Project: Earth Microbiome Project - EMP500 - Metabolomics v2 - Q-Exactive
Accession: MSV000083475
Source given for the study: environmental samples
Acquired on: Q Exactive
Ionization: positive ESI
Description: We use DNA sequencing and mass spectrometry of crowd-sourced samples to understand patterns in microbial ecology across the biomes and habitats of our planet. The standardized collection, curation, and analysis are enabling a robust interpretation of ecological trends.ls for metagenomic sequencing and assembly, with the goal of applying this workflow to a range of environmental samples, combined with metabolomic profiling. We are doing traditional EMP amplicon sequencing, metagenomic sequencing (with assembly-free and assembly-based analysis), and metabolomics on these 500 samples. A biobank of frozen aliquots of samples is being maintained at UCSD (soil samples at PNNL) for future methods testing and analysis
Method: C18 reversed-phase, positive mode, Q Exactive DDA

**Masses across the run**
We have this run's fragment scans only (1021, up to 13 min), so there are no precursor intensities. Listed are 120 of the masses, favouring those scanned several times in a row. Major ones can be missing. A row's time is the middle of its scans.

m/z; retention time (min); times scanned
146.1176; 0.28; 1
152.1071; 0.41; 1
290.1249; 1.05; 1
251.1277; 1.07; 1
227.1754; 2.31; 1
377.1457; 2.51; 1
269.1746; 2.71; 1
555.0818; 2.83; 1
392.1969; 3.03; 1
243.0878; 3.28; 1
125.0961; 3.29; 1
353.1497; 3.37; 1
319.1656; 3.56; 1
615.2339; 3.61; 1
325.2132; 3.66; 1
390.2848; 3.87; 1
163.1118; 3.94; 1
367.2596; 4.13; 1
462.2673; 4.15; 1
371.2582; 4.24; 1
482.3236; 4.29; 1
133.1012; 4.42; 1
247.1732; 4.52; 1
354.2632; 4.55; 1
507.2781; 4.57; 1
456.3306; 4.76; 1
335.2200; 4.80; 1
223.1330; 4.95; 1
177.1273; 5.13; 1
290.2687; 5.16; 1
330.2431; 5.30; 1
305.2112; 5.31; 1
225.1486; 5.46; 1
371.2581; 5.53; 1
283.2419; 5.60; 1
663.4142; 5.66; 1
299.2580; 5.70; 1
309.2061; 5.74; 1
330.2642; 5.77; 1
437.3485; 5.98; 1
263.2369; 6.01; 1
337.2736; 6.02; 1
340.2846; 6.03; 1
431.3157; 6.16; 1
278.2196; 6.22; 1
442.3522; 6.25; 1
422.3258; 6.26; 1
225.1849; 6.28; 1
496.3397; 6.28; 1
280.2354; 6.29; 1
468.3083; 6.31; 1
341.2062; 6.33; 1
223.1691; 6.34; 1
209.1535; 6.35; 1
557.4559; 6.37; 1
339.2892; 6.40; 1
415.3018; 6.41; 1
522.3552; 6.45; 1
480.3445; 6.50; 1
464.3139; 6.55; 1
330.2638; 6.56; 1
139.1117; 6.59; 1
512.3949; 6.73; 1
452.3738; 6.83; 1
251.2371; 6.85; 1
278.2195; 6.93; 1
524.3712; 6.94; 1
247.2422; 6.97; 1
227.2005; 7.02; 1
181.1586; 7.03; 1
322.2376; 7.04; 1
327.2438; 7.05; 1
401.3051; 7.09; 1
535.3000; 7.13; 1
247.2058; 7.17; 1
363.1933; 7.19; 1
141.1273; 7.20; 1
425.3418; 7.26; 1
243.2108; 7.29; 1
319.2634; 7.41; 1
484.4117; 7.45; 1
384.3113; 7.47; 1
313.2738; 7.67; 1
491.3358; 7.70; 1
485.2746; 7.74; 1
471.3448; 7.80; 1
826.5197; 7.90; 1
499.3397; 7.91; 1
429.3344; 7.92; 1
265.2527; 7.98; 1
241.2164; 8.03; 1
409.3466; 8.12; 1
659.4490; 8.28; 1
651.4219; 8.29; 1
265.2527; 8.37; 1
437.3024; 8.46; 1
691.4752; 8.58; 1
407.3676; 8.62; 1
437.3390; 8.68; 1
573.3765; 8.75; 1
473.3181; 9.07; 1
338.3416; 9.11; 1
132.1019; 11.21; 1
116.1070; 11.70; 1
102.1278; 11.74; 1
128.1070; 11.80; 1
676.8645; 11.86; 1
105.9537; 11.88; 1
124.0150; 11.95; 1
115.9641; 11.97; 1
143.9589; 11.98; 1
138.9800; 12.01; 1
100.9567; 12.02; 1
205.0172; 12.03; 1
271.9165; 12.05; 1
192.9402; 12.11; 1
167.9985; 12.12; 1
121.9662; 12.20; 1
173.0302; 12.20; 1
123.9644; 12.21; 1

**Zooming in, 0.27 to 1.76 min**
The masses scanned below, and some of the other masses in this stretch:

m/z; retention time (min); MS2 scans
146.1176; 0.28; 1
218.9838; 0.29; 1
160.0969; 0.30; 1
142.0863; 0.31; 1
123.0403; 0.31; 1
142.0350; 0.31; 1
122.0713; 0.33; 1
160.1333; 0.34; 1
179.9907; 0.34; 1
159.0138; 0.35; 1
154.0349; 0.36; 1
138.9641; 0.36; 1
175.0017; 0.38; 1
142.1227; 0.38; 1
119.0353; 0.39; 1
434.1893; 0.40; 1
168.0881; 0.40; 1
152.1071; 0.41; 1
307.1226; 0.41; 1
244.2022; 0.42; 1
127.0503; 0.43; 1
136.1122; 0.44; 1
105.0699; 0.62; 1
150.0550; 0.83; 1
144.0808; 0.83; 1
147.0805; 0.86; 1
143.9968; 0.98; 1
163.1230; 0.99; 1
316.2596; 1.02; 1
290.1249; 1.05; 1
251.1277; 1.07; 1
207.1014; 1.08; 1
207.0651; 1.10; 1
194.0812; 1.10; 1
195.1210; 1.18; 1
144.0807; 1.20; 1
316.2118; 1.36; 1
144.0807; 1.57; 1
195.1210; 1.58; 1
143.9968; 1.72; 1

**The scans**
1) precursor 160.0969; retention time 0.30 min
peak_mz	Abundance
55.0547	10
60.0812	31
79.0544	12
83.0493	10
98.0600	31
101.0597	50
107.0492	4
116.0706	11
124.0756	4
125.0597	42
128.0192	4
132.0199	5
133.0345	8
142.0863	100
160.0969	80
C7H14NO3+; most likely C7H13NO3 as [M+H]+. No structure assigned. (p = 0.75).
Annotated peaks:
- 55.0547 C4H7+ (loss of C3H7NO3)
- 60.0812 C3H10N+ (loss of C4H4O3)
- 79.0544 C6H7+
- 83.0493 C5H7O+ (loss of C2H7NO2)
- 98.0600 C5H8NO+ (loss of C2H6O2)
- 101.0597 C5H9O2+ (loss of C2H5NO)
- 107.0492 C7H7O+ (loss of 2 H2O + NH3)
- 116.0706 C5H10NO2+ (loss of C2H4O)
- 124.0756 C7H10NO+ (loss of 2 H2O)
- 125.0597 C7H9O2+ (loss of H2O + NH3)
- 142.0863 C7H12NO2+ (loss of H2O)
- 160.0969 precursor

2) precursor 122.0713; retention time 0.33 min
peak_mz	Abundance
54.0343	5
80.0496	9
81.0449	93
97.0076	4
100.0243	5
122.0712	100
Ion formula C6H8N3+; adduct and structure open. (p = 1.00).
Annotated peaks:
- 54.0343 C3H4N+ (loss of C3H4N2)
- 80.0496 C5H6N+ (loss of CH2N2)
- 81.0449 C4H5N2+ (loss of C2H3N)
- 122.0712 precursor

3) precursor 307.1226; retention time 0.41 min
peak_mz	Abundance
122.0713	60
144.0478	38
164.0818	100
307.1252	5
C14H19N4O2S+; most likely C14H19N4O2S as [M]+. No structure assigned. (p = 0.99).
Annotated peaks:
- 122.0713 C6H8N3+ (loss of C8H11NO2S)
- 144.0478 C6H10NOS+ (loss of C8H9N3O)
- 164.0818 C8H10N3O+ (loss of C6H9NOS)
- 307.1252 precursor
Structure candidates for C14H19N4O2S [M]+, most likely first:
- CC(=O)Nc1nc(C)ncc1C[n+]1csc(CCO)c1C (in silico) 0.20
- CC(=O)OCCc1sc[n+](Cc2cnc(C)nc2N)c1C 0.09
- CC(=O)Nc1ccc(C[n+]2csc(CCO)c2C)c(N)n1 0.03
- something else 0.68

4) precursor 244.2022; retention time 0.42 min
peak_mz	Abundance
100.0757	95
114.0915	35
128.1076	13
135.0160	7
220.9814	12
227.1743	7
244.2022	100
C12H26N3O2+; most likely C12H25N3O2 as [M+H]+. No structure assigned. (p = 0.95).
Annotated peaks:
- 100.0757 C5H10NO+ (loss of C7H16N2O)
- 114.0915 C6H12NO+ (loss of C6H14N2O)
- 128.1076 C7H14NO+ (loss of C5H12N2O)
- 244.2022 precursor
Structure candidates for C12H25N3O2 [M+H]+, most likely first:
- CCC(=O)NCCCCNCCCNC(C)=O (in silico) 0.11
- CCC(=O)NCCCNCCCCNC(C)=O (in silico) 0.05
- something else 0.84

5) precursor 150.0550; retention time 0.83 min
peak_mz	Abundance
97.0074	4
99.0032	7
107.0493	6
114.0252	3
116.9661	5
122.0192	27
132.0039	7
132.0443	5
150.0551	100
C8H8NO2+; most likely C8H7NO2 as [M+H]+. No structure assigned.

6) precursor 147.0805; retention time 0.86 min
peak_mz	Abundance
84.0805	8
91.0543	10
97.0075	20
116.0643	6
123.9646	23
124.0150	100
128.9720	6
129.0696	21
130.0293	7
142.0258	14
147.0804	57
Ion formula C10H11O+; adduct and structure open. Much of the strong signal is not assigned to this ion.

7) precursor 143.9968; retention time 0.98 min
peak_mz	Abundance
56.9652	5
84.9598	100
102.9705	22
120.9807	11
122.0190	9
Reads as inorganic or metal-containing ion. (p = 0.80)

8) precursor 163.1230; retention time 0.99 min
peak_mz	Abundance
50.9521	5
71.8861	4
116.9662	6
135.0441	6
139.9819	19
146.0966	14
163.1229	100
Tentative composition C10H15N2+.

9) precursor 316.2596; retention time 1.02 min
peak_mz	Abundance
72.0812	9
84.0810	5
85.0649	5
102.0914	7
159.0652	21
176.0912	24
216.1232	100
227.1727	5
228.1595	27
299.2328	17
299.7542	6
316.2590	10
Ion formula C16H34N3O3+; adduct and structure open. A better scan would help confirm this.

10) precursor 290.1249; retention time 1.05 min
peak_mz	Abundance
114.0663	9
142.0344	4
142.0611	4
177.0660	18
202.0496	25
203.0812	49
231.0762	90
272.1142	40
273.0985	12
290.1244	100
C13H16N5O3+; most likely C13H15N5O3 as [M+H]+. No structure assigned. (p = 0.90).
Annotated peaks:
- 114.0663 C4H8N3O+ (loss of C9H8N2O2)
- 142.0611 C5H8N3O2+ (loss of C8H8N2O)
- 177.0660 C9H9N2O2+ (loss of C4H7N3O)
- 202.0496 C11H8NO3+ (loss of C2H8N4)
- 203.0812 C11H11N2O2+ (loss of C2H5N3O)
- 231.0762 C12H11N2O3+ (loss of CH5N3)
- 272.1142 C13H14N5O2+ (loss of H2O)
- 273.0985 C13H13N4O3+ (loss of NH3)
- 290.1244 precursor

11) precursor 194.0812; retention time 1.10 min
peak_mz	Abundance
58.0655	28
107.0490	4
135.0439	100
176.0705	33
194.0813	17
Ion formula C10H12NO3+; adduct and structure open. (p = 0.99).
Annotated peaks:
- 58.0655 C3H8N+ (loss of C7H4O3)
- 107.0490 C7H7O+ (loss of C3H5NO2)
- 135.0439 C8H7O2+ (loss of C2H5NO)
- 176.0705 C10H10NO2+ (loss of H2O)
- 194.0813 precursor
Structure candidates for C10H11NO3 [M+H]+, most likely first:
- Phenylacetylglycine, O=C(O)CNC(=O)Cc1ccccc1 0.22
- something else 0.78

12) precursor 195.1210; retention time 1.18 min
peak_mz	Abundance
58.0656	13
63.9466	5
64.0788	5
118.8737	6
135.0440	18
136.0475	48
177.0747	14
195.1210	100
Tentative composition C11H16NO2+. What was isolated is the M+1 isotope of that ion.

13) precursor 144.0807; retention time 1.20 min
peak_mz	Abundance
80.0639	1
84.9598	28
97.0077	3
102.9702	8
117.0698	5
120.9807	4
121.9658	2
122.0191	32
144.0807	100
Ion formula C10H10N+; adduct and structure open. A better scan would help confirm this.

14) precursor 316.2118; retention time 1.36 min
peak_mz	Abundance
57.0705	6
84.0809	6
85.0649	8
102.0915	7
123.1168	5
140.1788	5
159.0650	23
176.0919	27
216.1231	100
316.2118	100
Tentatively COC(=O)CCC(=O)OCCN1C(C)(C)CC(O)CC1(C)C (C16H29NO5, [M+H]+). (p = 0.64).
Annotated peaks:
- 57.0705 C4H9+
- 84.0809 C5H10N+
- 85.0649 C5H9O+
- 102.0915 C5H12NO+
- 123.1168 C9H15+ (loss of C7H15NO5)
- 159.0650 C7H11O4+ (loss of C9H19NO)
- 176.0919 C7H14NO4+ (loss of C9H16O)
- 216.1231 C10H18NO4+ (loss of C6H12O)
- 316.2118 precursor
Structure candidates for C16H29NO5 [M+H]+, most likely first:
- COC(=O)CCC(=O)OCCN1C(C)(C)CC(O)CC1(C)C 0.64
- C=C(CC(=O)OC)OOCCN1C(C)(C)CC(O)CC1(C)C 0.06
- COC(=O)CCC(=O)OCCN1C(C)(C)CCC(O)C1(C)C 0.03
- something else 0.27

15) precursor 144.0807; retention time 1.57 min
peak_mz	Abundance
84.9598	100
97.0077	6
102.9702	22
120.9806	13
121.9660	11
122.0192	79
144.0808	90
Ion formula C10H10N+; adduct and structure open. A better scan would help confirm this. Much of the strong signal is not assigned to this ion.

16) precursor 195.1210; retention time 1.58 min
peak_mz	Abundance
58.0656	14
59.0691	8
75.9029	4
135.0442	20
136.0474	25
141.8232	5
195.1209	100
Ion formula C11H16NO2+; adduct and structure open. What was isolated is the M+1 isotope of that ion.

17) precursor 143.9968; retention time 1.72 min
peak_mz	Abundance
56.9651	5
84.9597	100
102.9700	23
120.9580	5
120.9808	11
Likely calcium adduct ion: CaC4H5N2Na+. (p = 0.80)

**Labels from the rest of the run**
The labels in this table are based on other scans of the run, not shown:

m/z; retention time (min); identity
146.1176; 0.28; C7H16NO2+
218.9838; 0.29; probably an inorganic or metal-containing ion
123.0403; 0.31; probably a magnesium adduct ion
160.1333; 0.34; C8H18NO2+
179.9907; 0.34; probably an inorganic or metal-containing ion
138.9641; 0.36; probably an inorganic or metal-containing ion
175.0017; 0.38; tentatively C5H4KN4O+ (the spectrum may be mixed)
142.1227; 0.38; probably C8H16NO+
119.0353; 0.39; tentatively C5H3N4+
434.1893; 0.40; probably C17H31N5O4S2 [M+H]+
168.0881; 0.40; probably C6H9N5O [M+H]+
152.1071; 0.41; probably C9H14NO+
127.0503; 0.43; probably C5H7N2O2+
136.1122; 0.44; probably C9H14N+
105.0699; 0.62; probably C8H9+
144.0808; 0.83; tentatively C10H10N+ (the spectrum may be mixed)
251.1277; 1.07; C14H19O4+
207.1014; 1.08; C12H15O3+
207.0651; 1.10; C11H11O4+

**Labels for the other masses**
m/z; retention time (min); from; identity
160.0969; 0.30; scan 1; probably C7H13NO3 [M+H]+
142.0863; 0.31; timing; probably [M+H-H2O]+ of the molecule that gives 160.0969 (C7H13NO3)
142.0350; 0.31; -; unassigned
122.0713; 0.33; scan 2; C6H8N3+
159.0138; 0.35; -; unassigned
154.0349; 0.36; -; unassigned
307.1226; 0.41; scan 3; probably C14H19N4O2S [M]+
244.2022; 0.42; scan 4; probably C12H25N3O2 [M+H]+
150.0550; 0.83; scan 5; probably C8H7NO2 [M+H]+
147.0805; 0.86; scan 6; probably C10H11O+ (the spectrum may be mixed)
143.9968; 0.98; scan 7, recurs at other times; probably an inorganic or metal-containing ion (perhaps background, or a peak's tail)
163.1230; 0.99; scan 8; tentatively C10H15N2+
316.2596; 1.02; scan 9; probably C16H34N3O3+
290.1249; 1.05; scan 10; probably C13H15N5O3 [M+H]+
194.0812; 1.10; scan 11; C10H12NO3+
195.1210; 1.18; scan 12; perhaps an isotope peak of C11H16NO2+
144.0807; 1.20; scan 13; probably C10H10N+
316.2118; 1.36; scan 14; tentatively COC(=O)CCC(=O)OCCN1C(C)(C)CC(O)CC1(C)C, C16H29NO5 [M+H]+, usually a lab contaminant
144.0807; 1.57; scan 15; probably C10H10N+ (the spectrum may be mixed)
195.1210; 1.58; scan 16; perhaps an isotope peak of C11H16NO2+
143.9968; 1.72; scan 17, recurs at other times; probably a calcium adduct ion (perhaps background, or a peak's tail)

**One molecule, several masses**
- At 0.30 min, 2 masses probably come from one molecule, C7H13NO3: 160.0969 [M+H]+ and 142.0863 [M+H-H2O]+.